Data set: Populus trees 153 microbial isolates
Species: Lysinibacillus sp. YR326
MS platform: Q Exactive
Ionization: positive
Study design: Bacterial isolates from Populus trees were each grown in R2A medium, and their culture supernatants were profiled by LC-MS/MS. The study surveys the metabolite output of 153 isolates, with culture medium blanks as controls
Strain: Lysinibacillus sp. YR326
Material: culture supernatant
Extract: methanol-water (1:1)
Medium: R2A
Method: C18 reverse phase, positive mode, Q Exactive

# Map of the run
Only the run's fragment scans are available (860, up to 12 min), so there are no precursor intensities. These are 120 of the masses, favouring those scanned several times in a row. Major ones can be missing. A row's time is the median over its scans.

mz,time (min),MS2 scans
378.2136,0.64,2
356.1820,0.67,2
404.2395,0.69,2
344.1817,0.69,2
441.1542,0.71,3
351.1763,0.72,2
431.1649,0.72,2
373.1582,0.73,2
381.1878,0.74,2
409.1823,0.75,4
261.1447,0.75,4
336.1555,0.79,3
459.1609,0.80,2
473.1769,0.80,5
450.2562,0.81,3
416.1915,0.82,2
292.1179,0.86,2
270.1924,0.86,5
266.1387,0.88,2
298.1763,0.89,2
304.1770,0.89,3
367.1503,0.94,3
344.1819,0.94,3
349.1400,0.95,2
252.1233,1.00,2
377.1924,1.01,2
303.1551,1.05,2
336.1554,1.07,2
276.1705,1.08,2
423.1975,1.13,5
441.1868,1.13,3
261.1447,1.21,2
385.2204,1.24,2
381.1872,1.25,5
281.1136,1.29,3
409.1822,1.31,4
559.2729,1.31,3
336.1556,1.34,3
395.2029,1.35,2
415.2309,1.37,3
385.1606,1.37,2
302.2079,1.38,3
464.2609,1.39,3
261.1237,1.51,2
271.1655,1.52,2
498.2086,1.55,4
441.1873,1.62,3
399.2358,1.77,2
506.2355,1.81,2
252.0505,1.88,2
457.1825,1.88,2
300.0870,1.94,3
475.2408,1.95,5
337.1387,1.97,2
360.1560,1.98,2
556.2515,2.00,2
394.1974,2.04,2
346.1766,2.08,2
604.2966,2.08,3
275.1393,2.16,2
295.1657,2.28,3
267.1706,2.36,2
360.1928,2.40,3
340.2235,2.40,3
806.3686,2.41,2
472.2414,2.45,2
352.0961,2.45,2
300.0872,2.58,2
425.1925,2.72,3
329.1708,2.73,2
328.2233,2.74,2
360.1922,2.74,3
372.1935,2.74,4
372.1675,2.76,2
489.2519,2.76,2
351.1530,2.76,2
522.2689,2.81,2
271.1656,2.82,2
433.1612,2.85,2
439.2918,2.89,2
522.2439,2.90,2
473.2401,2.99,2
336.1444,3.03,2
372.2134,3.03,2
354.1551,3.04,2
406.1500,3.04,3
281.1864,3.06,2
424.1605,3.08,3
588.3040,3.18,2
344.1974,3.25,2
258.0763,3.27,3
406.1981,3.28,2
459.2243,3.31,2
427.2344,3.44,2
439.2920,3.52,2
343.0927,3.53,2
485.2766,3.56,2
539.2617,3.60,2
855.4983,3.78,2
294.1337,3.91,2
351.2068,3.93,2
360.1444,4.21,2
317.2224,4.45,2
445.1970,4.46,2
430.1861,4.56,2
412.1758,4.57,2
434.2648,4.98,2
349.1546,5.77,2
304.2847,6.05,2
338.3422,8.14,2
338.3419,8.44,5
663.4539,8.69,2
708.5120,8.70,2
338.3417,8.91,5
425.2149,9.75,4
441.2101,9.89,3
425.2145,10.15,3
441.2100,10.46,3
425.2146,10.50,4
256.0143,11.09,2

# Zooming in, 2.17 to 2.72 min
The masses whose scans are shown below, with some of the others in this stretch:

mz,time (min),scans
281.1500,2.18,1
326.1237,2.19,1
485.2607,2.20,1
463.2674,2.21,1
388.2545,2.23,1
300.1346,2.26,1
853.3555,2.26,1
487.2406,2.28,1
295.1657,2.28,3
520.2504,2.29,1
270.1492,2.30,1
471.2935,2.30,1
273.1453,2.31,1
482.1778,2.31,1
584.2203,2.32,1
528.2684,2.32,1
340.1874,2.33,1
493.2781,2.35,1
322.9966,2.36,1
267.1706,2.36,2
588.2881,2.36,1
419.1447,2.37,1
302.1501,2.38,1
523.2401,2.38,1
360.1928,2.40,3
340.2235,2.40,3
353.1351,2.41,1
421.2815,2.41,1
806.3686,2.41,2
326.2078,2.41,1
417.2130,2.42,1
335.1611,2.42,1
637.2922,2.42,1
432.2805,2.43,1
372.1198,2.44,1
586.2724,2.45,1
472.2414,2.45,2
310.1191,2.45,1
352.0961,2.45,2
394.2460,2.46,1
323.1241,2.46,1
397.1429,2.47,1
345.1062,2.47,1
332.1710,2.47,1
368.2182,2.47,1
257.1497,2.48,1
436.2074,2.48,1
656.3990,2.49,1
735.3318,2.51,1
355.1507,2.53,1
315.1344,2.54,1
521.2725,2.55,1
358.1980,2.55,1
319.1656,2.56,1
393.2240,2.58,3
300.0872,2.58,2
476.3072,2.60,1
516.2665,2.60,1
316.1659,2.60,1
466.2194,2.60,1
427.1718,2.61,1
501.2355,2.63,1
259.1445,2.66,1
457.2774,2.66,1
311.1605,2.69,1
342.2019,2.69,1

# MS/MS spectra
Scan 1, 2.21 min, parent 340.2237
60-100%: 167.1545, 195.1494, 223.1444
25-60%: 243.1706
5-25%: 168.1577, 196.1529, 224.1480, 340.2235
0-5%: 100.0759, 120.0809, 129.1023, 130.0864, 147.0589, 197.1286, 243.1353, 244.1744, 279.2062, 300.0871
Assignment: Tentative composition C17H30N3O4+. (p = 0.78).
Assigned peaks:
  340.2235 C17H30N3O4+ precursor
  243.1706 C12H23N2O3+ loss of C5H7NO
  223.1444 C12H19N2O2+
  195.1494 C11H19N2O+
  167.1545 C10H19N2+

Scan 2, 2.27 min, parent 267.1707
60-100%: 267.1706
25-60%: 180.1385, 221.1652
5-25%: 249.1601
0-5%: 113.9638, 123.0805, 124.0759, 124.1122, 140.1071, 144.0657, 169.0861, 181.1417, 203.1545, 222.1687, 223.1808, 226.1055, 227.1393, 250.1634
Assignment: The ion is C14H23N2O3+. (p = 0.99).
Assigned peaks:
  267.1706 C14H23N2O3+ precursor
  249.1601 C14H21N2O2+ loss of H2O
  227.1393 C11H19N2O3+ loss of C3H4
  223.1808 C13H23N2O+ loss of CO2
  221.1652 C13H21N2O+ loss of CH2O2
  203.1545 C13H19N2+ loss of CH2O2 + H2O
  180.1385 C11H18NO+ loss of C3H5NO2
  140.1071 C8H14NO+
  124.1122 C8H14N+
  124.0759 C7H10NO+

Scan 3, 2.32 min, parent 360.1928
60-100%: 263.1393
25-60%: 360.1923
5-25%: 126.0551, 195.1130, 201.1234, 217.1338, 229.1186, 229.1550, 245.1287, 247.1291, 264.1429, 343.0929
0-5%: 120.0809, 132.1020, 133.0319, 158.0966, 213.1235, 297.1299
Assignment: Tentatively Pro-Pro-Phe, O=C(O)C(Cc1ccccc1)NC(=O)C1CCCN1C(=O)C1CCCN1 or a related isomer (C19H25N3O4, [M+H]+). (p = 0.52).
Assigned peaks:
  360.1923 C19H26N3O4+ precursor
  263.1393 C14H19N2O3+ loss of C5H7NO
  245.1287 C14H17N2O2+
  229.1550 C11H21N2O3+
  229.1186 C10H17N2O4+
  217.1338 C13H17N2O+
  213.1235 C10H17N2O3+
  201.1234 C9H17N2O3+
  195.1130 C10H15N2O2+
  158.0966 C11H12N+
  132.1020 C6H14NO2+
  126.0551 C6H8NO2+

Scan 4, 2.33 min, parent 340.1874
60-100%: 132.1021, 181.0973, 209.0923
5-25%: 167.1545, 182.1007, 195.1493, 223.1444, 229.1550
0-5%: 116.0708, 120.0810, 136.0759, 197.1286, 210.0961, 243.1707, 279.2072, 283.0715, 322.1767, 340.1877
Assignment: Ion C16H26N3O5+, likely [M+H]+ of C16H25N3O5; structure open. (p = 0.91).
Assigned peaks:
  340.1877 C16H26N3O5+ precursor
  243.1707 C12H23N2O3+ loss of C4H3NO2
  229.1550 C11H21N2O3+
  223.1444 C12H19N2O2+
  209.0923 C10H13N2O3+
  195.1493 C11H19N2O+
  181.0973 C9H13N2O2+
  167.1545 C10H19N2+
  132.1021 C6H14NO2+
  116.0708 C5H10NO2+
Ranked candidates for C16H25N3O5 [M+H]+:
  CCC(C)C(NC(=O)C1CCCN1C(=O)C1CCC(=O)N1)C(=O)O (in silico) 7%
  CC(C)CC(NC(=O)C1CCCN1C(=O)C1CCC(=O)N1)C(=O)O (in silico) 4%
  none of these 89%

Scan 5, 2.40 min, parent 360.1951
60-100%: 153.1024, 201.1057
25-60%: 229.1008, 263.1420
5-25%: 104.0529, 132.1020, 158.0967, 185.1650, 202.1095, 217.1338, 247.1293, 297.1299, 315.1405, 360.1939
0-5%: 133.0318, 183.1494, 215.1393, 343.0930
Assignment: Ion C16H30N3O4S+, likely [M+H]+ of C16H29N3O4S; structure open. (p = 0.84).
Assigned peaks:
  360.1939 C16H30N3O4S+ precursor
  263.1420 C11H23N2O3S+ loss of C5H7NO
  229.1008 C10H17N2O2S+
  217.1338 C13H17N2O+
  201.1057 C9H17N2OS+
  185.1650 C10H21N2O+
  183.1494 C10H19N2O+
  158.0967 C11H12N+
  153.1024 C8H13N2O+
  133.0318 C5H9O2S+
  132.1020 C6H14NO2+
  104.0529 C4H10NS+

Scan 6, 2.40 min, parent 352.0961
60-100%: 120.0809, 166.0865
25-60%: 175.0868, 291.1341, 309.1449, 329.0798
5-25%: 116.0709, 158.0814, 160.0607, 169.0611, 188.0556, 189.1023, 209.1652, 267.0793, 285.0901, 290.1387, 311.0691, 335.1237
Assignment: By mass alone: 169.0611 C7H9N2O3+, 160.0607 C6H10NO4+, 158.0814 C7H12NO3+, 116.0709 C5H10NO2+.

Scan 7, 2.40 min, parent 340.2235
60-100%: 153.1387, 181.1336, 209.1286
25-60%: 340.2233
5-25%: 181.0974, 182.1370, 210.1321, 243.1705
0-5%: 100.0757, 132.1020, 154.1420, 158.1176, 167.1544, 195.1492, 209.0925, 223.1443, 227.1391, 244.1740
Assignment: Ion C17H30N3O4+, likely [M+H]+ of C17H29N3O4; structure open. (p = 0.98).
Assigned peaks:
  340.2233 C17H30N3O4+ precursor
  243.1705 C12H23N2O3+ loss of C5H7NO
  209.1286 C11H17N2O2+
  209.0925 C10H13N2O3+
  181.1336 C10H17N2O+
  181.0974 C9H13N2O2+
  153.1387 C9H17N2+

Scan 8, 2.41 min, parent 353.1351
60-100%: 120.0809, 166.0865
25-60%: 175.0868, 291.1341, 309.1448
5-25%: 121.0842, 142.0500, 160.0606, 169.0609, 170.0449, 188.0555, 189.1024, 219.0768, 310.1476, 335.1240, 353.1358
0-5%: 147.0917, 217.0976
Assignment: Ion C16H21N2O7+, likely [M+H]+ of C16H20N2O7; structure open. (p = 0.98).
Assigned peaks:
  353.1358 C16H21N2O7+ precursor
  335.1240 C16H19N2O6+ loss of H2O
  309.1448 C15H21N2O5+ loss of CO2
  291.1341 C15H19N2O4+ loss of CH2O3
  219.0768 C11H11N2O3+
  217.0976 C12H13N2O2+
  189.1024 C11H13N2O+
  188.0555 C7H10NO5+
  175.0868 C10H11N2O+
  170.0449 C7H8NO4+
  169.0609 C7H9N2O3+
  166.0865 C9H12NO2+
  160.0606 C6H10NO4+
  147.0917 C9H11N2+
  142.0500 C6H8NO3+
Ranked candidates for C16H20N2O7 [M+H]+:
  O=C(O)CCC(=O)NC(CO)C(=O)NC(Cc1ccccc1)C(=O)O (in silico) 12%
  NC(COC(=O)CCC(=O)O)C(=O)NC(Cc1ccccc1)C(=O)O (in silico) 4%
  none of these 84%

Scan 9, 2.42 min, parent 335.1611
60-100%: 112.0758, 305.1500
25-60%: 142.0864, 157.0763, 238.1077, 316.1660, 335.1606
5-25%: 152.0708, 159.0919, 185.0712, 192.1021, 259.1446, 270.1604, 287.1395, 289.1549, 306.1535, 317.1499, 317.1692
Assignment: Ion C17H23N2O5+, likely [M+H]+ of C17H22N2O5; structure open. (p = 0.98). Likely class: Carboxylic acids and derivatives.
Assigned peaks:
  335.1606 C17H23N2O5+ precursor
  317.1499 C17H21N2O4+ loss of H2O
  305.1500 C16H21N2O4+ loss of CH2O
  289.1549 C16H21N2O3+ loss of CH2O2
  287.1395 C16H19N2O3+ loss of CH4O2
  259.1446 C15H19N2O2+ loss of C2H4O3
  238.1077 C12H16NO4+ loss of C5H7NO
  192.1021 C11H14NO2+
  185.0712 C11H9N2O+
  159.0919 C10H11N2+
  157.0763 C10H9N2+
  152.0708 C8H10NO2+
  142.0864 C7H12NO2+
  112.0758 C6H10NO+

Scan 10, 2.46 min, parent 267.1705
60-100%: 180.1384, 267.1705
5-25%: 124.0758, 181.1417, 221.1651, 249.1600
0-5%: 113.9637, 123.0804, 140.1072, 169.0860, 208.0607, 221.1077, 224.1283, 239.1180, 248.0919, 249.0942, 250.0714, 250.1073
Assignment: The ion is C14H23N2O3+. (p = 0.99).
Assigned peaks:
  267.1705 C14H23N2O3+ precursor
  249.1600 C14H21N2O2+ loss of H2O
  221.1651 C13H21N2O+ loss of CH2O2
  180.1384 C11H18NO+ loss of C3H5NO2
  124.0758 C7H10NO+

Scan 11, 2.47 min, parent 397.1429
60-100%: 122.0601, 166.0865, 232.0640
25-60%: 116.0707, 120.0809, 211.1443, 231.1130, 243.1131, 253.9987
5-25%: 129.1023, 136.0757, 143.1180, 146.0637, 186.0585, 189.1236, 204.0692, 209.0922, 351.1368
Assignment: Ion C18H25N2O6S+, likely [M+H]+ of C18H24N2O6S; structure open. (p = 0.97).
Assigned peaks:
  351.1368 C17H23N2O4S+ loss of CH2O2
  253.9987 C9H6N2O5S+•
  243.1131 C14H15N2O2+
  232.0640 C9H14NO4S+
  231.1130 C13H15N2O2+
  211.1443 C11H19N2O2+
  209.0922 C10H13N2O3+
  204.0692 C8H14NO3S+
  189.1236 C8H17N2O3+
  186.0585 C8H12NO2S+
  166.0865 C9H12NO2+
  146.0637 C6H12NOS+
  143.1180 C7H15N2O+
  136.0757 C8H10NO+
  129.1023 C6H13N2O+
  122.0601 C7H8NO+
  116.0707 C5H10NO2+

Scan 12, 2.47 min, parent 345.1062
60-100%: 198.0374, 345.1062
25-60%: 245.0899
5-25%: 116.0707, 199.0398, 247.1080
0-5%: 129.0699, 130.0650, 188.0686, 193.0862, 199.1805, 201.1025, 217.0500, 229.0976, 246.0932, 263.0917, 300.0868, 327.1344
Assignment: Ion C15H18N2NaO6+, likely [M+Na]+ of C15H18N2O6; structure open. (p = 0.93). Likely class: Carboxylic acids and derivatives. This ion alone may not settle the call.
Assigned peaks:
  345.1062 C15H18N2NaO6+ precursor
  263.0917 C14H15O5+ loss of CH3N2NaO
  247.1080 C13H15N2O3+ loss of C2H3NaO3
  245.0899 C11H14N2NaO3+
  198.0374 C6H9NNaO5+
  193.0862 C11H13O3+
  188.0686 C9H11NNaO2+
  116.0707 C5H10NO2+

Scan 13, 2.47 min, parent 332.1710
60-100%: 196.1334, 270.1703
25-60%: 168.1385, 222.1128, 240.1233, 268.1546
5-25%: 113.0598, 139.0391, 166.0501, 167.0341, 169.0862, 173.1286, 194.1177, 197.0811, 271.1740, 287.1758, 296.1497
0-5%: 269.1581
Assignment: Ion C15H26NO7+, likely [M+H]+ of C15H25NO7; structure open. (p = 0.99).
Assigned peaks:
  296.1497 C15H22NO5+ loss of 2 H2O
  270.1703 C14H24NO4+ loss of CH2O3
  268.1546 C14H22NO4+ loss of CH2O2 + H2O
  240.1233 C12H18NO4+ loss of C3H8O3
  222.1128 C12H16NO3+
  197.0811 C10H13O4+
  196.1334 C11H18NO2+
  194.1177 C11H16NO2+
  169.0862 C9H13O3+
  168.1385 C10H18NO+
  167.0341 C8H7O4+
  166.0501 C8H8NO3+
  139.0391 C7H7O3+
  113.0598 C6H9O2+

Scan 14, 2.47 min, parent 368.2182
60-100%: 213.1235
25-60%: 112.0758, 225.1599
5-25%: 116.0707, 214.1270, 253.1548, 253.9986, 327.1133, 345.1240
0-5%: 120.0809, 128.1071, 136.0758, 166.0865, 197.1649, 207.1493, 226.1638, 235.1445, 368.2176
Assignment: Ion C18H30N3O5+, likely [M+H]+ of C18H29N3O5; structure open. (p = 0.98).
Assigned peaks:
  368.2176 C18H30N3O5+ precursor
  253.1548 C13H21N2O3+
  225.1599 C12H21N2O2+
  213.1235 C10H17N2O3+
  197.1649 C11H21N2O+
  166.0865 C9H12NO2+
  116.0707 C5H10NO2+
  112.0758 C6H10NO+

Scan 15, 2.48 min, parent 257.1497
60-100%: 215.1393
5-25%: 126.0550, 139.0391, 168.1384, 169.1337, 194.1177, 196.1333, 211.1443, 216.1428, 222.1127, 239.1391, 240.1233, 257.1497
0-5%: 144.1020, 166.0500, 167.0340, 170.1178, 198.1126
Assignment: The ion is C12H21N2O4+. (p = 0.92).
Assigned peaks:
  257.1497 C12H21N2O4+ precursor
  240.1233 C12H18NO4+ loss of NH3
  239.1391 C12H19N2O3+ loss of H2O
  222.1127 C12H16NO3+ loss of H2O + NH3
  215.1393 C10H19N2O3+ loss of C2H2O
  211.1443 C11H19N2O2+ loss of CH2O2
  196.1333 C11H18NO2+ loss of CH3NO2
  194.1177 C11H16NO2+ loss of CH5NO2
  169.1337 C9H17N2O+ loss of C3H4O3
  168.1384 C10H18NO+ loss of C2H3NO3
  139.0391 C7H7O3+
  126.0550 C6H8NO2+

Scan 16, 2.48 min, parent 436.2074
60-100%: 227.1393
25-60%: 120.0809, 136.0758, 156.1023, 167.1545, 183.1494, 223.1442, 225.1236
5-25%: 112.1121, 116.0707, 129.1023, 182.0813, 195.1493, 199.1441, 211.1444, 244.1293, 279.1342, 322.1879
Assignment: Ion C21H30N3O7+, likely [M+H]+ of C21H29N3O7; structure open. (p = 0.95).
Assigned peaks:
  322.1879 C17H26N2O4+•
  279.1342 C14H19N2O4+
  244.1293 C10H18N3O4+
  227.1393 C11H19N2O3+
  225.1236 C11H17N2O3+
  223.1442 C12H19N2O2+
  211.1444 C11H19N2O2+
  199.1441 C10H19N2O2+
  195.1493 C11H19N2O+
  183.1494 C10H19N2O+
  182.0813 C9H12NO3+
  167.1545 C10H19N2+
  156.1023 C8H14NO2+
  136.0758 C8H10NO+
  129.1023 C6H13N2O+
  116.0707 C5H10NO2+
  112.1121 C7H14N+

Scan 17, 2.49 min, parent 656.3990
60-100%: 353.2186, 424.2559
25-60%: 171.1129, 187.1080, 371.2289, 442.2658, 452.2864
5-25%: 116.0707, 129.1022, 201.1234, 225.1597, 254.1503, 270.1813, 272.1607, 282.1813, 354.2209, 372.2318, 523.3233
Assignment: By mass alone: 171.1129 C8H15N2O2+, 129.1022 C6H13N2O+, 116.0707 C5H10NO2+.

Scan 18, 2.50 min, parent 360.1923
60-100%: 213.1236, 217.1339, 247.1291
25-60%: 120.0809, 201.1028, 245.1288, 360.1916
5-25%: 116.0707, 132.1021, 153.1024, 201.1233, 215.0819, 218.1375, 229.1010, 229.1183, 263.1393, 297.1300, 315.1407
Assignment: Likely Phe-Pro-Pro, NC(Cc1ccccc1)C(=O)N1CCCC1C(=O)N1CCCC1C(=O)O or a close isomer (C19H25N3O4, [M+H]+). (p = 0.73).
Assigned peaks:
  360.1916 C19H26N3O4+ precursor
  263.1393 C14H19N2O3+ loss of C5H7NO
  245.1288 C14H17N2O2+
  229.1183 C10H17N2O4+
  229.1010 C18H13+
  217.1339 C13H17N2O+
  215.0819 C12H11N2O2+
  213.1236 C10H17N2O3+
  201.1233 C9H17N2O3+
  201.1028 C12H13N2O+
  153.1024 C8H13N2O+
  132.1021 C6H14NO2+
  116.0707 C5H10NO2+

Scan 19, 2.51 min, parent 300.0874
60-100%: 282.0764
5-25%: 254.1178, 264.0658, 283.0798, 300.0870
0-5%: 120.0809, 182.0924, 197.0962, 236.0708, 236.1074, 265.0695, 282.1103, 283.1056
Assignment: Tentative composition C16H14NO5+. (p = 0.70).
Assigned peaks:
  300.0870 C16H14NO5+ precursor
  282.0764 C16H12NO4+ loss of H2O
  264.0658 C16H10NO3+ loss of 2 H2O

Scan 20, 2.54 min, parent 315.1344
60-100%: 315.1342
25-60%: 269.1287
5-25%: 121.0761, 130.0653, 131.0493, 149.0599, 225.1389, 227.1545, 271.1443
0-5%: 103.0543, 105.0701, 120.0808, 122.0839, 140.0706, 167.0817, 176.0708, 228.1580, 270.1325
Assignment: Ion C17H19N2O4+, likely [M+H]+ of C17H18N2O4; structure open. (p = 0.85).
Assigned peaks:
  315.1342 C17H19N2O4+ precursor
  271.1443 C16H19N2O2+ loss of CO2
  269.1287 C16H17N2O2+ loss of CH2O2
  227.1545 C15H19N2+ loss of C2O4
  225.1389 C15H17N2+ loss of C2H2O4
  176.0708 C10H10NO2+
  167.0817 C8H11N2O2+
  149.0599 C9H9O2+
  140.0706 C7H10NO2+
  131.0493 C9H7O+
  130.0653 C9H8N+
  121.0761 C7H9N2+
  105.0701 C8H9+
  103.0543 C8H7+

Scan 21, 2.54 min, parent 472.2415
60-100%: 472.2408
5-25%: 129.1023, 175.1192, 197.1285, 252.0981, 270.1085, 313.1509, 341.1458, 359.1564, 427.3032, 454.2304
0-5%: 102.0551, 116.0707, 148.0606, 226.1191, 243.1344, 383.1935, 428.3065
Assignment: Tentative composition C20H34N5O8+. This scan alone may not settle the call. (p = 0.72).
Assigned peaks:
  472.2408 C20H34N5O8+ precursor
  454.2304 C20H32N5O7+ loss of H2O
  383.1935 C17H27N4O6+ loss of C3H7NO2
  359.1564 C14H23N4O7+
  341.1458 C14H21N4O6+
  313.1509 C13H21N4O5+
  270.1085 C11H16N3O5+
  252.0981 C11H14N3O4+
  243.1344 C11H19N2O4+
  226.1191 C10H16N3O3+
  197.1285 C10H17N2O2+
  175.1192 C6H15N4O2+
  148.0606 C5H10NO4+
  129.1023 C6H13N2O+
  116.0707 C5H10NO2+
  102.0551 C4H8NO2+

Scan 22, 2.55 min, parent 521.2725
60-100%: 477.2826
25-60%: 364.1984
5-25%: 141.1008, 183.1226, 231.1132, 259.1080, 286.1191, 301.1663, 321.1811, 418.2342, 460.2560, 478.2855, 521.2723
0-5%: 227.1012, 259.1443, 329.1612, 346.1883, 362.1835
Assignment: Tentative composition C24H37N6O7+. (p = 0.60).
Assigned peaks:
  521.2723 C24H37N6O7+ precursor
  477.2826 C23H37N6O5+ loss of CO2
  460.2560 C23H34N5O5+ loss of CH3NO2
  418.2342 C22H32N3O5+
  364.1984 C17H26N5O4+
  362.1835 C17H24N5O4+
  329.1612 C17H21N4O3+
  321.1811 C17H25N2O4+
  301.1663 C16H21N4O2+
  286.1191 C15H16N3O3+
  259.1443 C15H19N2O2+
  259.1080 C14H15N2O3+
  231.1132 C13H15N2O2+

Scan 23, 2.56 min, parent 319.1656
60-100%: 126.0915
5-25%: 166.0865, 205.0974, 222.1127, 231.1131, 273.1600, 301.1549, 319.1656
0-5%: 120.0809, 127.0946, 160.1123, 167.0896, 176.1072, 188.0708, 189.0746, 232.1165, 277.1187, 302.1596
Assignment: Ion C17H23N2O4+, likely [M+H]+ of C17H22N2O4; structure open. (p = 0.97). Likely class: Carboxylic acids and derivatives.
Assigned peaks:
  319.1656 C17H23N2O4+ precursor
  301.1549 C17H21N2O3+ loss of H2O
  273.1600 C16H21N2O2+ loss of CH2O2
  231.1131 C13H15N2O2+ loss of C4H8O2
  222.1127 C12H16NO3+ loss of C5H7NO
  205.0974 C11H13N2O2+
  188.0708 C11H10NO2+
  176.1072 C11H14NO+
  166.0865 C9H12NO2+
  126.0915 C7H12NO+

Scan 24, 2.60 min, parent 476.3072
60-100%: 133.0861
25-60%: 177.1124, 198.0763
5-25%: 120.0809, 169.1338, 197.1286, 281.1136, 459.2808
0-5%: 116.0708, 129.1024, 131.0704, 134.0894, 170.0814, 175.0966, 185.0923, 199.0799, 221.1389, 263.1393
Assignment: The ion is C20H46NO11+. (p = 0.97).
Assigned peaks:
  459.2808 C20H43O11+ loss of NH3
  221.1389 C10H21O5+
  198.0763 C9H12NO4+
  177.1124 C8H17O4+
  170.0814 C8H12NO3+
  133.0861 C6H13O3+
  131.0704 C6H11O3+

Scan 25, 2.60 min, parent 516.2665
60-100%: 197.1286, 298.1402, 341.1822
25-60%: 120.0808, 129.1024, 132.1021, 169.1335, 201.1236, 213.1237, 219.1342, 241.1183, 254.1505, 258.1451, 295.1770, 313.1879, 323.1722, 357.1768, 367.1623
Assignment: Ion C22H38N5O9+, likely [M+H]+ of C22H37N5O9; structure open. (p = 0.95). Likely class: Carboxylic acids and derivatives.
Assigned peaks:
  367.1623 C16H23N4O6+
  357.1768 C15H25N4O6+
  323.1722 C15H23N4O4+
  313.1879 C14H25N4O4+
  298.1402 C13H20N3O5+
  295.1770 C14H23N4O3+
  258.1451 C11H20N3O4+
  254.1505 C12H20N3O3+
  241.1183 C11H17N2O4+
  219.1342 C9H19N2O4+
  213.1237 C10H17N2O3+
  201.1236 C9H17N2O3+
  197.1286 C10H17N2O2+
  169.1335 C9H17N2O+
  132.1021 C6H14NO2+
  129.1024 C6H13N2O+

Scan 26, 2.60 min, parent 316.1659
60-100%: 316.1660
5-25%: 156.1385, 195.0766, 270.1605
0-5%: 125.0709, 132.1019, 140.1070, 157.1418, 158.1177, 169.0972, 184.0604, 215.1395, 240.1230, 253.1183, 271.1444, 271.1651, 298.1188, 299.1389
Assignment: Ion C17H22N3O3+, likely [M+H]+ of C17H21N3O3; structure open. (p = 0.80).
Assigned peaks:
  316.1660 C17H22N3O3+ precursor
  299.1389 C17H19N2O3+ loss of NH3
  271.1444 C16H19N2O2+ loss of CH3NO
  270.1605 C16H20N3O+ loss of CH2O2
  195.0766 C9H11N2O3+
  169.0972 C8H13N2O2+
  158.1177 C8H16NO2+
  156.1385 C9H18NO+
  140.1070 C8H14NO+
  132.1019 C6H14NO2+
  125.0709 C6H9N2O+

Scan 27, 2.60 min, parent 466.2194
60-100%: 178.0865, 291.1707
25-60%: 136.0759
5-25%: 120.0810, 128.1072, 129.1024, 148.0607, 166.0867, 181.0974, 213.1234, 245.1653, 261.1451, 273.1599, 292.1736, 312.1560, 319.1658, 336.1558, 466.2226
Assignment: Ion C22H32N3O8+, likely [M+H]+ of C22H31N3O8; structure open. (p = 0.90).
Assigned peaks:
  466.2226 C22H32N3O8+ precursor
  336.1558 C16H22N3O5+
  319.1658 C17H23N2O4+
  312.1560 C14H22N3O5+
  291.1707 C16H23N2O3+
  273.1599 C16H21N2O2+
  261.1451 C11H21N2O5+
  245.1653 C15H21N2O+
  213.1234 C10H17N2O3+
  181.0974 C9H13N2O2+
  178.0865 C10H12NO2+
  166.0867 C9H12NO2+
  148.0607 C5H10NO4+
  136.0759 C8H10NO+
  129.1024 C6H13N2O+
  128.1072 C7H14NO+

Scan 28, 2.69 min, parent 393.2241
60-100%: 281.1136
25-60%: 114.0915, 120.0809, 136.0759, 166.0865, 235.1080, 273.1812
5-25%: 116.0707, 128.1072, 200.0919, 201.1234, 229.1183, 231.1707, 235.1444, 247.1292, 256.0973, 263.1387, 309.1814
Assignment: Tentative composition C17H33N2O8+. This ion alone may not settle the call. (p = 0.60).
Assigned peaks:
  309.1814 C16H25N2O4+
  273.1812 C13H25N2O4+
  263.1387 C14H19N2O3+
  247.1292 C10H19N2O5+
  231.1707 C11H23N2O3+
  229.1183 C10H17N2O4+
  201.1234 C9H17N2O3+
  200.0919 C9H14NO4+
  166.0865 C9H12NO2+
  136.0759 C8H10NO+
  128.1072 C7H14NO+
  116.0707 C5H10NO2+
  114.0915 C6H12NO+

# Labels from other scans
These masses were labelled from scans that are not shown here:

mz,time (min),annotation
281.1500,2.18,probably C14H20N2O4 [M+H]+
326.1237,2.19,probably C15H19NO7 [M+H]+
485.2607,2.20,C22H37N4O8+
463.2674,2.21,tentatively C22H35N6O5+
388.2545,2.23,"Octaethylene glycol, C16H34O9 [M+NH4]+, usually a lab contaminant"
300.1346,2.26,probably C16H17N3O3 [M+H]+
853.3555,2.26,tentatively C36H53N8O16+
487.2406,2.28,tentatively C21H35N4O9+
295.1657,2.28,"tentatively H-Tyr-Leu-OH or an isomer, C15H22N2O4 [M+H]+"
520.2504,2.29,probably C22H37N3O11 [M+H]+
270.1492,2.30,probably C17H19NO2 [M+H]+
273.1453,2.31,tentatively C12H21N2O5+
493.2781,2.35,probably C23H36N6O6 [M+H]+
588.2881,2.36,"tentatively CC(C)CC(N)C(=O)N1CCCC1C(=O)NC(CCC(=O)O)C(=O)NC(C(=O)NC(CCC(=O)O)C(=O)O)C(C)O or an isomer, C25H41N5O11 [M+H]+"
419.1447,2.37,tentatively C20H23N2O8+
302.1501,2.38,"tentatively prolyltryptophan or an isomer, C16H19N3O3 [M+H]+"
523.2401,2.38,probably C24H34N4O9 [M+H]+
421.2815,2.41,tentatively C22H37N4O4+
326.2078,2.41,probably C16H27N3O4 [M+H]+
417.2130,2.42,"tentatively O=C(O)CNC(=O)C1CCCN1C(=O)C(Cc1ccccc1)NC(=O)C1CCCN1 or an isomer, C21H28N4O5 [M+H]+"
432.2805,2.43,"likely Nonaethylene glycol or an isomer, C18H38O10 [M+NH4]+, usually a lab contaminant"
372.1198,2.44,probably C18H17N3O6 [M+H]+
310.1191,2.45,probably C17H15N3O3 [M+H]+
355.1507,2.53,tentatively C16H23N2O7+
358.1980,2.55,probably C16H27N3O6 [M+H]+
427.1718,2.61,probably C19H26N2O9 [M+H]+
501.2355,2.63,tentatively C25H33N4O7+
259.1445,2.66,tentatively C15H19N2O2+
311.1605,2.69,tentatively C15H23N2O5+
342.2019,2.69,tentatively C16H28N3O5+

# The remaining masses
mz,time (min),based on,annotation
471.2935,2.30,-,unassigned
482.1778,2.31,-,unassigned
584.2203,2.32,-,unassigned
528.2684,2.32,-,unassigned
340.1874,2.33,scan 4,probably C16H25N3O5 [M+H]+
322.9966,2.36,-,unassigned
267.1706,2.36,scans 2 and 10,C14H23N2O3+
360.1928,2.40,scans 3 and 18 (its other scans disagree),"likely Phe-Pro-Pro or an isomer, C19H25N3O4 [M+H]+"
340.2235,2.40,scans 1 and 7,probably C17H29N3O4 [M+H]+
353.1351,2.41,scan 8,probably C16H20N2O7 [M+H]+
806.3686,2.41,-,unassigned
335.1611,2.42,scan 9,probably C17H22N2O5 [M+H]+
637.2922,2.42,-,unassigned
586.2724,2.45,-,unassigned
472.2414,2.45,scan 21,tentatively C20H34N5O8+
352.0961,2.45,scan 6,unassigned
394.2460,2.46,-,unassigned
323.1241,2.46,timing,probably [M+H]+ of the molecule that gives 345.1062 (C15H18N2O6)
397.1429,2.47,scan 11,probably C18H24N2O6S [M+H]+
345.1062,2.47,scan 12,probably C15H18N2O6 [M+Na]+
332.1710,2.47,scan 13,probably C15H25NO7 [M+H]+
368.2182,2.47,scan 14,probably C18H29N3O5 [M+H]+
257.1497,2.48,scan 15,C12H21N2O4+
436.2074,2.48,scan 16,probably C21H29N3O7 [M+H]+
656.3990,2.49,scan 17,unassigned
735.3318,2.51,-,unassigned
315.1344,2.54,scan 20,probably C17H18N2O4 [M+H]+
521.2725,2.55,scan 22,tentatively C24H37N6O7+
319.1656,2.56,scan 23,probably C17H22N2O4 [M+H]+
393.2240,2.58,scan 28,tentatively C17H33N2O8+
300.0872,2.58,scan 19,tentatively C16H14NO5+
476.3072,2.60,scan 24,"C20H46NO11+, in a PEG-type series, so probably a contaminant"
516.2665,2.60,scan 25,probably C22H37N5O9 [M+H]+
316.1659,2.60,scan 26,probably C17H21N3O3 [M+H]+
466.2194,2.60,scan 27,probably C22H31N3O8 [M+H]+
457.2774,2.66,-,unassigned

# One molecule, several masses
- At 2.47 min, 2 masses probably come from one molecule, C15H18N2O6: 345.1062 [M+Na]+ and 323.1241 [M+H]+.